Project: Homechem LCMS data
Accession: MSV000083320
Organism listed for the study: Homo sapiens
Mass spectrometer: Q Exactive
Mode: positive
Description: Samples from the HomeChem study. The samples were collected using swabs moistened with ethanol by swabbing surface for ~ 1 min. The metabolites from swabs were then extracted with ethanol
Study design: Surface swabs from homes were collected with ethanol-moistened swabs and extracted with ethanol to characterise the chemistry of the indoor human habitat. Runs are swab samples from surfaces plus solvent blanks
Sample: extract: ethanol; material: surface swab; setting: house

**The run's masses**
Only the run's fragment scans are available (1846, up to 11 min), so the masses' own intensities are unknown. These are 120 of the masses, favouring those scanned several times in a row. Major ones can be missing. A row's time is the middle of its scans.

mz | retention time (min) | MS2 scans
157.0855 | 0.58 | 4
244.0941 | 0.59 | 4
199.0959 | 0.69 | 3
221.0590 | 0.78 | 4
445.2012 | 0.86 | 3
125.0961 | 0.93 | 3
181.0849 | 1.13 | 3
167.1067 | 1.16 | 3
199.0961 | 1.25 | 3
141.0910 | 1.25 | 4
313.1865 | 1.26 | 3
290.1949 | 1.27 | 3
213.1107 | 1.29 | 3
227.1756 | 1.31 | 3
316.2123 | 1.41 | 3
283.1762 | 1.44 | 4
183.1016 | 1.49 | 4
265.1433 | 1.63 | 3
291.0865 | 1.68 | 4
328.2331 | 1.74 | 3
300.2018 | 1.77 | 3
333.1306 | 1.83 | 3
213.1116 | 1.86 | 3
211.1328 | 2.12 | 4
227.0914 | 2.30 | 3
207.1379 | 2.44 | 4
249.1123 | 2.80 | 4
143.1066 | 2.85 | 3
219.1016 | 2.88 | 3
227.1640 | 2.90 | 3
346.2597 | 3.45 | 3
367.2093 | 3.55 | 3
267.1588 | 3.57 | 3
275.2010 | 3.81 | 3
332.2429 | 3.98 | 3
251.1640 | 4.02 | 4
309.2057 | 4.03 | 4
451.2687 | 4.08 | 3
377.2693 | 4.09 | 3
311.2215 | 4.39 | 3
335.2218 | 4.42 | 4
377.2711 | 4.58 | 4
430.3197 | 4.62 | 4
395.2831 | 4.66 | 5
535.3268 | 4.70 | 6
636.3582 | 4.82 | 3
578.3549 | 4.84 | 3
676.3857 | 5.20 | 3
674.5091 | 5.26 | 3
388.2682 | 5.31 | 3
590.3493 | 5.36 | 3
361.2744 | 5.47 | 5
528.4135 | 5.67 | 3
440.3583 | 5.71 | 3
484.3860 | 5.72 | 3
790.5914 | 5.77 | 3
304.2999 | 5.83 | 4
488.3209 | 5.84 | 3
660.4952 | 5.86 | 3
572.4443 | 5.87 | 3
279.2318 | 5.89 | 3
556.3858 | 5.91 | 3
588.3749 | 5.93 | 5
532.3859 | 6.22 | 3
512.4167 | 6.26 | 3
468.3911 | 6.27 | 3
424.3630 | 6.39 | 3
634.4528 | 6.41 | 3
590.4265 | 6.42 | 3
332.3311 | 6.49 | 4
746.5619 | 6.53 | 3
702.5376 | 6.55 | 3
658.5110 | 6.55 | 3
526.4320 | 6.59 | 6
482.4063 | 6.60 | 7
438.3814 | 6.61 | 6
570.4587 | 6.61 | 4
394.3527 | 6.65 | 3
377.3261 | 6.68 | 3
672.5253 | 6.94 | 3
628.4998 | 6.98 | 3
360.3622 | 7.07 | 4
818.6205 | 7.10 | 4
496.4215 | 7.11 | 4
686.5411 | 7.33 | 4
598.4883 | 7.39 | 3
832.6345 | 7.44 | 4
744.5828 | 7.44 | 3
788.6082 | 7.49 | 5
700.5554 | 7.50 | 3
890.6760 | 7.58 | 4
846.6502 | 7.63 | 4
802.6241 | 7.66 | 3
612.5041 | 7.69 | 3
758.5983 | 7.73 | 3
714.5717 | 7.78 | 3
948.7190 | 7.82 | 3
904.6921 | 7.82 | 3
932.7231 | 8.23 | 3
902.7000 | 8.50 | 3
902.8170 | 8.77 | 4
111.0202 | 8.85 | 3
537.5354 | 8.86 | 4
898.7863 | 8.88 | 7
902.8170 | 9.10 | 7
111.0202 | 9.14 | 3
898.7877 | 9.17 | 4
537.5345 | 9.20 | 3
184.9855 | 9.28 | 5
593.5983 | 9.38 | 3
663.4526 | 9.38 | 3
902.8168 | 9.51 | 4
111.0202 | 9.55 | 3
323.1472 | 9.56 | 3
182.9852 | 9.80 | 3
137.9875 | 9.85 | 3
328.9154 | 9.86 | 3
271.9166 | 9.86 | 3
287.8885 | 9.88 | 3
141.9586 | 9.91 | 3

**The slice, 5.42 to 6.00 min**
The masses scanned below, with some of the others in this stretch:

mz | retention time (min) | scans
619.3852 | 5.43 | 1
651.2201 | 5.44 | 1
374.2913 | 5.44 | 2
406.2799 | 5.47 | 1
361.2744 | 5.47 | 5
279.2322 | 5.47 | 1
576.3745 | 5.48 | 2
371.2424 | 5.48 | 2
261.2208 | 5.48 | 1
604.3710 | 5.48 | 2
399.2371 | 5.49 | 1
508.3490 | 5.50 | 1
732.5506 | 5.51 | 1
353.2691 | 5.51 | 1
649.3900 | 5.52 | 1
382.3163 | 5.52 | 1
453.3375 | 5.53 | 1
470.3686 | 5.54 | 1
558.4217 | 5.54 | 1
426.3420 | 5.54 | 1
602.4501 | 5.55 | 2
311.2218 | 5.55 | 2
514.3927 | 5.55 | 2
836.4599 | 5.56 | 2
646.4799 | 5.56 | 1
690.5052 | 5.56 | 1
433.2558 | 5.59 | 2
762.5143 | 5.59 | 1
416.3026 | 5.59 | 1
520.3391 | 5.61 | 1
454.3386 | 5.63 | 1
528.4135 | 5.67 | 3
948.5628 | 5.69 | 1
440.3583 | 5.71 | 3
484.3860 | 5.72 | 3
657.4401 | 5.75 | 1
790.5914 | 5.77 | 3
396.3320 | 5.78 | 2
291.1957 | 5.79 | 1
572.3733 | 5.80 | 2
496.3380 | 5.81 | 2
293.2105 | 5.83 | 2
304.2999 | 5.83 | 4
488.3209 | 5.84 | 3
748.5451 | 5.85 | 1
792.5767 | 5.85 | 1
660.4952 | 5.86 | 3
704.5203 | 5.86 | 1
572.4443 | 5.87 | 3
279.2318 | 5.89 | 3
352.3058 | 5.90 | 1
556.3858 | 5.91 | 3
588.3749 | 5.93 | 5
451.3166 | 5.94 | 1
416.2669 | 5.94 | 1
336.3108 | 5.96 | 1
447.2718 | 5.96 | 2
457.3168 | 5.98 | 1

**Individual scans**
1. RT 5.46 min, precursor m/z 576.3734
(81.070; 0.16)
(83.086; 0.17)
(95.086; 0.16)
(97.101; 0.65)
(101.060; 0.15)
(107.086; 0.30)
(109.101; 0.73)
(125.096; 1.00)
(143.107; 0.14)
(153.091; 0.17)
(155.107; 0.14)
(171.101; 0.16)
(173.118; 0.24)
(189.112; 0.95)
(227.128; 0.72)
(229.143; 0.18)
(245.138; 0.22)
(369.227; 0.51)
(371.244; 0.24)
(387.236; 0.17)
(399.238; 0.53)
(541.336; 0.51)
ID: Losses from the precursor: H2O + NH3 to 541.336. Ion formula probably C29H54NO10+.

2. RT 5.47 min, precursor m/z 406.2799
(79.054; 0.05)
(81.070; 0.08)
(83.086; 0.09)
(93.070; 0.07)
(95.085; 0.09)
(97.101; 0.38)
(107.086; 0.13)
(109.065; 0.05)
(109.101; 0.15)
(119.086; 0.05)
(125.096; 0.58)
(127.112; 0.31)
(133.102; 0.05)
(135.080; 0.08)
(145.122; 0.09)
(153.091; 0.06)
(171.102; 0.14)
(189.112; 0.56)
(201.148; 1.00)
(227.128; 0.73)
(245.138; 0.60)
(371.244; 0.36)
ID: Losses from the precursor: H2O + NH3 to 371.244. Ion formula probably C20H40NO7+.

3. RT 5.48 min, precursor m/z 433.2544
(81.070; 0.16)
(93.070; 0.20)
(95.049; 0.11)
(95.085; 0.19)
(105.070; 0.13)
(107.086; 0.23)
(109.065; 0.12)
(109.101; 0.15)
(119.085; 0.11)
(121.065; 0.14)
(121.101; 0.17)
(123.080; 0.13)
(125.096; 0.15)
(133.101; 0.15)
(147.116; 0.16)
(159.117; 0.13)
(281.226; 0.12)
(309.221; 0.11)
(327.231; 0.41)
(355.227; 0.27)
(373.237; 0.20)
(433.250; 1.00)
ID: By mass alone: 121.101 C9H13+, 107.086 C8H11+, 95.085 C7H11+, 93.070 C7H9+, 81.070 C6H9+. Formula candidates: C23H38NaO6+ 0.17. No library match. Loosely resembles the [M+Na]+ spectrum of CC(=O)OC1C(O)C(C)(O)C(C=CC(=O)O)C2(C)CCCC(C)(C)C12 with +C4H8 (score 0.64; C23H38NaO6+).

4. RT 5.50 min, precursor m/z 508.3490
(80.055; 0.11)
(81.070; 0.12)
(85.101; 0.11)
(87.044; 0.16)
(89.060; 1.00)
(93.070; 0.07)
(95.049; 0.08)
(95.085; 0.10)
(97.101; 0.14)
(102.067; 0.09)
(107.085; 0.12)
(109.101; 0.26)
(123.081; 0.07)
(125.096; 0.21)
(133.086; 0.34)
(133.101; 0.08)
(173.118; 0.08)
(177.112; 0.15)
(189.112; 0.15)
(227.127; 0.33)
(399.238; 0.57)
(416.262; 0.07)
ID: By mass alone: 133.086 C6H13O3+, 125.096 C8H13O+, 109.101 C8H13+, 89.060 C4H9O2+, 87.044 C4H7O2+. Formula candidates: C25H50NO9+ 0.26. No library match.

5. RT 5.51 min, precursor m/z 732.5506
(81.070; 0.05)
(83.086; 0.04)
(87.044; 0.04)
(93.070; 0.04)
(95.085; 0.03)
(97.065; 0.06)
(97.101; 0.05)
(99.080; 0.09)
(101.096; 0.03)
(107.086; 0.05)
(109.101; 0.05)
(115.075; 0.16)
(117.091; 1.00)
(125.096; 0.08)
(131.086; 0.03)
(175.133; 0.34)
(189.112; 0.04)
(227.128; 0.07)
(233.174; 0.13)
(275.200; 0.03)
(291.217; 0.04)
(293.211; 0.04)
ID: [M+NH4]+ of C36H74O13; best candidate, uncertain: PPG (12), CC(O)COC(C)COC(C)COC(C)COC(C)COC(C)COC(C)COC(C)COC(C)COC(C)COC(C)COC(C)CO. This scan alone may not settle the call. Estimated probability 0.54.
Candidates for C36H74O13 [M+NH4]+, with the chance of each: PPG (12), CC(O)COC(C)COC(C)COC(C)COC(C)COC(C)COC(C)COC(C)COC(C)COC(C)COC(C)COC(C)CO, p=0.54; OCCCOCCCOCCCOCCCOCCCOCCCOCCCOCCCOCCCOCCCOCCCOCCCO, p=0.04; none of these, p=0.42

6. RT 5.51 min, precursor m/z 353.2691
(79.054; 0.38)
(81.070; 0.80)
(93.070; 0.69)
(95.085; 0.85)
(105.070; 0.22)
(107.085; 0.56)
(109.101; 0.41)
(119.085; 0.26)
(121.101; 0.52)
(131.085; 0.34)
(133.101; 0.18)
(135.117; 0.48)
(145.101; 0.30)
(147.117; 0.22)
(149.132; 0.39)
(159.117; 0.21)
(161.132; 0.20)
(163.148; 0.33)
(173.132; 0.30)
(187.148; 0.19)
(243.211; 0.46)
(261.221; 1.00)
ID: Tentatively the lipid MG 18:3 (C21H36O4, [M+H]+). Estimated probability 0.57.

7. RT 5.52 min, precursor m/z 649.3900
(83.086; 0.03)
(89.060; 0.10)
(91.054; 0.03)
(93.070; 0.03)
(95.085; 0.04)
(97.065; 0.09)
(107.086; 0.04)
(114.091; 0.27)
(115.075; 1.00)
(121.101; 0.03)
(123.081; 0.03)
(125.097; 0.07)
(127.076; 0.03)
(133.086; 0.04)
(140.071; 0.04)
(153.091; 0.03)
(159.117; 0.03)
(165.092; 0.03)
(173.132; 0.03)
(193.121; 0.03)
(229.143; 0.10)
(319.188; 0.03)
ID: By mass alone: 125.097 C8H13O+, 115.075 C6H11O2+, 114.091 C6H12NO+, 97.065 C6H9O+, 89.060 C4H9O2+. No formula scored well. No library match.

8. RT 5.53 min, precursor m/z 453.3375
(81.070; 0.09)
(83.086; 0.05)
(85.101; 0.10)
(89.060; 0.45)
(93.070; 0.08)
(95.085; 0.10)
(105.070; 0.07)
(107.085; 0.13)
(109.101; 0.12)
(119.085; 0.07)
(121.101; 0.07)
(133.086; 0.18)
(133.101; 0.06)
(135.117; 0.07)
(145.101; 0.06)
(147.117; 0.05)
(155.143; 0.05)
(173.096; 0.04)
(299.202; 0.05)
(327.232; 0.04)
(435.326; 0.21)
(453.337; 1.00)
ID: Losses from the precursor: H2O to 435.326. Composition C30H45O3+; not identified further. This scan alone may not settle the call. Estimated probability 0.96.

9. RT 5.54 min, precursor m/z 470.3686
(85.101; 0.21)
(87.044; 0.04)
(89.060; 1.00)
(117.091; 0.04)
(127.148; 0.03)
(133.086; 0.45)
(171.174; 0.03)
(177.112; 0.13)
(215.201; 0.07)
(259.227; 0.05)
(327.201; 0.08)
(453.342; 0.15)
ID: Losses from the precursor: NH3 to 453.342. [M+NH4]+ of C23H48O8; best candidate, uncertain: CCCCCCCCCOCCOCCOCCOCCOCCOCCOCCO. Estimated probability 0.62. Class: Organooxygen compounds.
Candidates for C23H48O8 [M+NH4]+, with the chance of each: CCCCCCCCCOCCOCCOCCOCCOCCOCCOCCO, p=0.62; none of these, p=0.38

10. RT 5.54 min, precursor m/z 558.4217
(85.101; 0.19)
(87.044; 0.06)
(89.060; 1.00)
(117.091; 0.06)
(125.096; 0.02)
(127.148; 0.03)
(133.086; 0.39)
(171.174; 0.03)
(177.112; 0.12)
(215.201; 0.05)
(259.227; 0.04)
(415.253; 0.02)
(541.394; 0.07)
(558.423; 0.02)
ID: [M+NH4]+ of C27H56O10; best candidate, uncertain: CCCCCCCCCOCCOCCOCCOCCOCCOCCOCCOCCOCCO. Estimated probability 0.70. Class: Organooxygen compounds.
Candidates for C27H56O10 [M+NH4]+, with the chance of each: CCCCCCCCCOCCOCCOCCOCCOCCOCCOCCOCCOCCO, p=0.70; none of these, p=0.30

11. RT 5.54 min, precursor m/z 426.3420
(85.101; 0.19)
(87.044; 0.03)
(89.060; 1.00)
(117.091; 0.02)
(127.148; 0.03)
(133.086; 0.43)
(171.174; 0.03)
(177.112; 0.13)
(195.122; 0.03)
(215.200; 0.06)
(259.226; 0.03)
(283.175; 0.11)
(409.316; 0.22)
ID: Losses from the precursor: NH3 to 409.316. [M+NH4]+ of C21H44O7; best candidate, uncertain: CCCCCCCCCOCCOCCOCCOCCOCCOCCO. Estimated probability 0.66. Class: Organooxygen compounds.
Candidates for C21H44O7 [M+NH4]+, with the chance of each: CCCCCCCCCOCCOCCOCCOCCOCCOCCO, p=0.66; none of these, p=0.34

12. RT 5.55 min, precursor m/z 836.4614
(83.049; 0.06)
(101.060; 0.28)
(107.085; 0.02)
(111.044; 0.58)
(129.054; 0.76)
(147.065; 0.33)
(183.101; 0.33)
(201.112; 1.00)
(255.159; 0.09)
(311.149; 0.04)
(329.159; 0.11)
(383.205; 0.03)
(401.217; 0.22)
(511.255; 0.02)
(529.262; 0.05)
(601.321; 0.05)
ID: Likely formula C40H66O17 ([M+NH4]+, ion C40H70NO17+). Estimated probability 0.81.
Candidates for C40H66O17 [M+NH4]+, with the chance of each: O=C(O)CCCCC(=O)OCCCCOC(=O)CCCCC(=O)OCCCCOC(=O)CCCCC(=O)OCCCCOC(=O)CCCCC(=O)OCCCCO (in silico), p=0.20; none of these, p=0.80

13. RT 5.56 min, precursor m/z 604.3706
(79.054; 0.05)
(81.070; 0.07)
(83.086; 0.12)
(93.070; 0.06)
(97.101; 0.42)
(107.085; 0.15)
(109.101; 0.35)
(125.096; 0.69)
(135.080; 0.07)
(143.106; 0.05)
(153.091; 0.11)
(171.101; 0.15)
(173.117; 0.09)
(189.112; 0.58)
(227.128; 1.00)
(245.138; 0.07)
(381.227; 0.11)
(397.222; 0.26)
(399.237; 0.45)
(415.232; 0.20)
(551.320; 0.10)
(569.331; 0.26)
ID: Losses from the precursor: H2O + NH3 to 569.331. Ion formula probably C30H54NO11+.

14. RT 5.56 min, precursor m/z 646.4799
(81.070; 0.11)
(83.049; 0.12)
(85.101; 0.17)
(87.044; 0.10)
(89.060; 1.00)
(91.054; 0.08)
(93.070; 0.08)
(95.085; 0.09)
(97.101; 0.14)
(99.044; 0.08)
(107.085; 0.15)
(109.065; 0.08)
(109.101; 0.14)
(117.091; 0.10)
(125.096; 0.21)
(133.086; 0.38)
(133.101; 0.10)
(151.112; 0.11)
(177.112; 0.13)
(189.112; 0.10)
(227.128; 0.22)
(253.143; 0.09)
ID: By mass alone: 133.086 C6H13O3+, 125.096 C8H13O+, 107.085 C8H11+, 89.060 C4H9O2+, 85.101 C6H13+. Formula candidates: C35H69NO7P+ 0.71. Top candidate: [M+H]+ of C35H68NO7P. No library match.

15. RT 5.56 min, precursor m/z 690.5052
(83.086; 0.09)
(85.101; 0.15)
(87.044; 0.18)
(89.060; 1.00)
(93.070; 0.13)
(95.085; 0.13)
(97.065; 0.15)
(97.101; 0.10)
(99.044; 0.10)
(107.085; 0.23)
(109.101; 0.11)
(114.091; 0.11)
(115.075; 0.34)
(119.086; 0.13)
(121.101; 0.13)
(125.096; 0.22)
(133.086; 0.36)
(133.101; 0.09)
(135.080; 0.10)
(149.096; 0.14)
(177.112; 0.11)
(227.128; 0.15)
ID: By mass alone: 133.086 C6H13O3+, 125.096 C8H13O+, 115.075 C6H11O2+, 107.085 C8H11+, 89.060 C4H9O2+. Formula candidates: C37H73NO8P+ 0.63. Top candidate: [M+H]+ of C37H72NO8P. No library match.

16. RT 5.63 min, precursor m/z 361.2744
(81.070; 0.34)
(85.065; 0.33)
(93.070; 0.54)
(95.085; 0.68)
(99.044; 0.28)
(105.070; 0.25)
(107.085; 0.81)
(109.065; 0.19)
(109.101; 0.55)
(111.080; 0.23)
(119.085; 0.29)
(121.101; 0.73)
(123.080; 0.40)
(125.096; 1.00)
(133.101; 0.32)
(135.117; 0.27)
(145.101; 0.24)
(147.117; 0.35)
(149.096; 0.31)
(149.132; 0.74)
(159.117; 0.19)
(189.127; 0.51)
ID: Level 3: related to FA 18:4 ethyl ester, with +C3H4O (+56.0262 Da). Likely C23H36O3, observed as [M+H]+. The link is tentative.

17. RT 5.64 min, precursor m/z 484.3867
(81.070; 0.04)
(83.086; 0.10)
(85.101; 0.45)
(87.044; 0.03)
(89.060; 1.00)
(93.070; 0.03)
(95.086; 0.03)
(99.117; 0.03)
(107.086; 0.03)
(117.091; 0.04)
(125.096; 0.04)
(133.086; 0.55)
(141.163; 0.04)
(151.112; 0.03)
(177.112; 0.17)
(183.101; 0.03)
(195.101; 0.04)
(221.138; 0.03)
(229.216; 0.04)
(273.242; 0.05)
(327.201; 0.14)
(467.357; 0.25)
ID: Likely formula C24H50O8 ([M+NH4]+, ion C24H54NO8+). Estimated probability 0.99. Class: Organooxygen compounds.
Candidates for C24H50O8 [M+NH4]+, with the chance of each: CCCCCCCCCCOCCOCCOCCOCCOCCOCCOCCO, p=0.50; none of these, p=0.50

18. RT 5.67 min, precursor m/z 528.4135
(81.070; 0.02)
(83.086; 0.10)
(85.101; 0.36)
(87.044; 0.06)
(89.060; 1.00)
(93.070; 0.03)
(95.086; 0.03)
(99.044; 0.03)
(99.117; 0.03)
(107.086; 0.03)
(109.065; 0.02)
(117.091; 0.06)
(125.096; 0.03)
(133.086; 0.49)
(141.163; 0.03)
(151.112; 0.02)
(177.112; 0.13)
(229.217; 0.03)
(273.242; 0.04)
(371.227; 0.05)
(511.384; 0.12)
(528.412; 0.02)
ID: Likely formula C26H54O9 ([M+NH4]+, ion C26H58NO9+). Estimated probability 1.00. Class: Organooxygen compounds.
Candidates for C26H54O9 [M+NH4]+, with the chance of each: CCCCCCCCCCOCCOCCOCCOCCOCCOCCOCCOCCO, p=0.46; CC(C)CCCCCCCOCCOCCOCCOCCOCCOCCOCCOCCO, p=0.05; none of these, p=0.49

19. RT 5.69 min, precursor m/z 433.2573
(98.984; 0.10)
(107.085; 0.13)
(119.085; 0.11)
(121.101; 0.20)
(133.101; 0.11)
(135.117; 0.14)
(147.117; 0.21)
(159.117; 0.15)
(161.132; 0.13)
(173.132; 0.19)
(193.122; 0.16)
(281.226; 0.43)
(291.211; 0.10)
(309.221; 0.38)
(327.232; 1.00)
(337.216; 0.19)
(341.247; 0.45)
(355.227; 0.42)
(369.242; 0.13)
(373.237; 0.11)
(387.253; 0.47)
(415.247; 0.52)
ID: Composition C25H37O6+; not identified further. Estimated probability 0.99.

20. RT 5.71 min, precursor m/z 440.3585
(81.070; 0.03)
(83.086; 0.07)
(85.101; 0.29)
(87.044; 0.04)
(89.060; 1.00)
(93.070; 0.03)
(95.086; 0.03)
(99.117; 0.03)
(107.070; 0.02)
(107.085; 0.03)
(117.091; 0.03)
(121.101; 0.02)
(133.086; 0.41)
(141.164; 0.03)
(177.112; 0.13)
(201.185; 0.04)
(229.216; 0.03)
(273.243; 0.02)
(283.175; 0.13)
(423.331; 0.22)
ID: Likely formula C22H46O7 ([M+NH4]+, ion C22H50NO7+). Estimated probability 0.98. Class: Organooxygen compounds.
Candidates for C22H46O7 [M+NH4]+, with the chance of each: CCCCCCCCCCOCCOCCOCCOCCOCCOCCO, p=0.45; CC(C)CCCCCCCOCCOCCOCCOCCOCCOCCO, p=0.06; none of these, p=0.49

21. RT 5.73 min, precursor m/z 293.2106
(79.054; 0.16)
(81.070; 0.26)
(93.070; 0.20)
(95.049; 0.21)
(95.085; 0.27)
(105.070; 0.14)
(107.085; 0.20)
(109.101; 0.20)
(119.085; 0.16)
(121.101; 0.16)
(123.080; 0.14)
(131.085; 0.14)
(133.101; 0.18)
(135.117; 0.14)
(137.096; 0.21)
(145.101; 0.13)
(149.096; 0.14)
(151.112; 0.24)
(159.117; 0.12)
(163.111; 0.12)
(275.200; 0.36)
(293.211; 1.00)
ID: Composition C18H29O3+; not identified further. Estimated probability 1.00. Class: Fatty Acyls.

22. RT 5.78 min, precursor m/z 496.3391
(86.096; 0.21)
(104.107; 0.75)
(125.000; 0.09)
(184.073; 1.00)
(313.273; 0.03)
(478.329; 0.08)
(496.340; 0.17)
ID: [M+H]+ of LPC 16:0, C24H50NO7P (rule-based lipid annotation).

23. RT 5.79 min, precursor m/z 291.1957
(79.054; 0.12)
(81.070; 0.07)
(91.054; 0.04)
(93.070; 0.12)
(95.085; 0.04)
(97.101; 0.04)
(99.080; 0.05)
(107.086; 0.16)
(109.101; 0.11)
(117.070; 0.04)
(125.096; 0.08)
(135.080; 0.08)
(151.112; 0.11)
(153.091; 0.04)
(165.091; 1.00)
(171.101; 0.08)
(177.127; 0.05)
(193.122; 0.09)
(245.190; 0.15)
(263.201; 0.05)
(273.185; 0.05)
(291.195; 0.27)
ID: Composition C18H27O3+; not identified further. Estimated probability 1.00.

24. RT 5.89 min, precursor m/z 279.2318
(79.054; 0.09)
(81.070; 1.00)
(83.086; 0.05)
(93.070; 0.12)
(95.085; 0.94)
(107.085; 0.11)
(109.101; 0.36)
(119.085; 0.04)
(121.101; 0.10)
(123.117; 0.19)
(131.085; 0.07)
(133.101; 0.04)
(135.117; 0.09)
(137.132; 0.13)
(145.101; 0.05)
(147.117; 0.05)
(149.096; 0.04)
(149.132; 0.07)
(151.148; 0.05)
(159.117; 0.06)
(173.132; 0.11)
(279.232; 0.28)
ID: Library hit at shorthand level: FA 18:3 | C18H30O2 | [M+H]+. Double-bond position and branching are not determined. Belongs to fatty acid.

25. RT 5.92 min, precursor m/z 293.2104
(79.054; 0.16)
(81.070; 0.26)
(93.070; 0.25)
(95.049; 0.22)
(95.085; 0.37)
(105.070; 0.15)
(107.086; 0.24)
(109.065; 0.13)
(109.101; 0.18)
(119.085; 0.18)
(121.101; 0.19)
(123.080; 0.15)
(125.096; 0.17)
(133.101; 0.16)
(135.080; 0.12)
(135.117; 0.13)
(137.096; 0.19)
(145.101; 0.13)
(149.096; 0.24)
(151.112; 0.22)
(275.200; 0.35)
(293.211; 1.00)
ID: Composition C18H29O3+; not identified further. Estimated probability 0.99.

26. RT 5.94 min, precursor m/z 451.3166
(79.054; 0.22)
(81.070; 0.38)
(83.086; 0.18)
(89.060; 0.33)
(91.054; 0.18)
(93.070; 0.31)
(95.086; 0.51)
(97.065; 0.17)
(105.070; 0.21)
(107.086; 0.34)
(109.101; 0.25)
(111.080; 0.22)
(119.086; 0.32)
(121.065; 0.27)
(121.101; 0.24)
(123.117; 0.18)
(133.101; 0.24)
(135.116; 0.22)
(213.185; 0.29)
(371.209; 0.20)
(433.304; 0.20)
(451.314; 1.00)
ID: Level 4: C25H42N2O5 | [M+H]+.

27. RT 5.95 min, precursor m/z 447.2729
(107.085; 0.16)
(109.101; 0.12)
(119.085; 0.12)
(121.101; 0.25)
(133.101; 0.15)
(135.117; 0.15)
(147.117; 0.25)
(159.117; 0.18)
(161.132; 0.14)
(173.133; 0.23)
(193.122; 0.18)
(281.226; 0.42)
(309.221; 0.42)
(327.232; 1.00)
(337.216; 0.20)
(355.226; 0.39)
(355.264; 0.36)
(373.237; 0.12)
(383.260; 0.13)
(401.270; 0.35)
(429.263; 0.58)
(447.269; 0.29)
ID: Ion formula probably C26H39O6+. Estimated probability 0.77.

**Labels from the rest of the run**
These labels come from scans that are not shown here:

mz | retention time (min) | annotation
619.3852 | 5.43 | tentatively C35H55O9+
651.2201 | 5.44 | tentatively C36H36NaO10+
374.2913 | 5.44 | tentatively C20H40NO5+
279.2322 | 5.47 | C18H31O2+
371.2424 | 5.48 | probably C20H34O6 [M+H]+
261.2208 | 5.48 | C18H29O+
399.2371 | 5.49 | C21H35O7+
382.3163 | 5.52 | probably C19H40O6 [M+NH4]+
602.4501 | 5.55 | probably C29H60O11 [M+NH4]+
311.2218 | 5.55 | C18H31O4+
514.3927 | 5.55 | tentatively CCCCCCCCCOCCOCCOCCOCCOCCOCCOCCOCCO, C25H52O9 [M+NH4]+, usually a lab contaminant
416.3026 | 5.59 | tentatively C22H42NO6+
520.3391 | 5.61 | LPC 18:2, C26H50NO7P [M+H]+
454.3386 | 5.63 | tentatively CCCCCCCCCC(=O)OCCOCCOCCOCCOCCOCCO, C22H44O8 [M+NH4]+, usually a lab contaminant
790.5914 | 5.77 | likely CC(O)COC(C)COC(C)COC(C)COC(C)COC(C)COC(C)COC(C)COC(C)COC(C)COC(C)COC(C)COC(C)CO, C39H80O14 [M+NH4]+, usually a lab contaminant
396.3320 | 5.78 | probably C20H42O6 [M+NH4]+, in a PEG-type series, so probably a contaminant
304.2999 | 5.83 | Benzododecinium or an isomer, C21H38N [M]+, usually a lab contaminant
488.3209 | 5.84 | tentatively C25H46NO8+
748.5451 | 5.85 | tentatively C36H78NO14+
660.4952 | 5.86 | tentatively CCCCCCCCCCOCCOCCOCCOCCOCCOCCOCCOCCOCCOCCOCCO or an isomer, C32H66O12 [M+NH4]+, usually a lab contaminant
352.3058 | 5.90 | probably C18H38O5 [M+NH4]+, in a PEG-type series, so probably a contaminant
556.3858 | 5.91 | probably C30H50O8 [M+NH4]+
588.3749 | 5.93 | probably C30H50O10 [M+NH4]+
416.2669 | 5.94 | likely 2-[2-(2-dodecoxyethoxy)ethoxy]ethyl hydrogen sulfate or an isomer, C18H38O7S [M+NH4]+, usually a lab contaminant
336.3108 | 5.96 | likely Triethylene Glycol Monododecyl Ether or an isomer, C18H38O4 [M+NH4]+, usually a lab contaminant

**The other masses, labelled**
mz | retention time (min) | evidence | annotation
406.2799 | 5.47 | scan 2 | tentatively C20H40NO7+
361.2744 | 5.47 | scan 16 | probably C23H36O3 [M+H]+
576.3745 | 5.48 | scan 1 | tentatively C29H54NO10+
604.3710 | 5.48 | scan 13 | tentatively C30H54NO11+
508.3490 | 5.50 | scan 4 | unlabelled
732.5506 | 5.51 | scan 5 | tentatively PPG (12), C36H74O13 [M+NH4]+, usually a lab contaminant
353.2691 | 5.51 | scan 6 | tentatively MG 18:3, C21H36O4 [M+H]+
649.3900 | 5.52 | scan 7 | unlabelled
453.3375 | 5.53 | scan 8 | probably C30H45O3+
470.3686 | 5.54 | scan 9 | tentatively CCCCCCCCCOCCOCCOCCOCCOCCOCCOCCO, C23H48O8 [M+NH4]+, usually a lab contaminant
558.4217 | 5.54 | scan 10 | tentatively CCCCCCCCCOCCOCCOCCOCCOCCOCCOCCOCCOCCO, C27H56O10 [M+NH4]+, usually a lab contaminant
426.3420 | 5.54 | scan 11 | tentatively CCCCCCCCCOCCOCCOCCOCCOCCOCCO, C21H44O7 [M+NH4]+, usually a lab contaminant
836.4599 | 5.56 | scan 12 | probably C40H66O17 [M+NH4]+
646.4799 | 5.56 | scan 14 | unlabelled
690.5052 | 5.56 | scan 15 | unlabelled
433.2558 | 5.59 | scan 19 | C25H37O6+
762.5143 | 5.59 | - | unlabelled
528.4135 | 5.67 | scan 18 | probably C26H54O9 [M+NH4]+, in a PEG-type series, so probably a contaminant
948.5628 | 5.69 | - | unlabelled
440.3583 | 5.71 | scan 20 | probably C22H46O7 [M+NH4]+, in a PEG-type series, so probably a contaminant
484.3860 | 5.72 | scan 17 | probably C24H50O8 [M+NH4]+, in a PEG-type series, so probably a contaminant
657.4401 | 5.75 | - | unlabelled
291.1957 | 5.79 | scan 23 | C18H27O3+
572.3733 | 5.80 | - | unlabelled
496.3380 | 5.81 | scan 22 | LPC 16:0, C24H50NO7P [M+H]+
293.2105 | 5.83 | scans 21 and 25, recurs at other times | C18H29O3+ (perhaps background, or a peak's tail)
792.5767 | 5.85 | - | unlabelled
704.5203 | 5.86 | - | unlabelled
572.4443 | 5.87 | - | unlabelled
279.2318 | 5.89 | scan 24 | putatively FA 18:3, C18H30O2 [M+H]+
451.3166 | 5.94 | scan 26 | probably C25H42N2O5 [M+H]+
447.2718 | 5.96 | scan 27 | tentatively C26H39O6+
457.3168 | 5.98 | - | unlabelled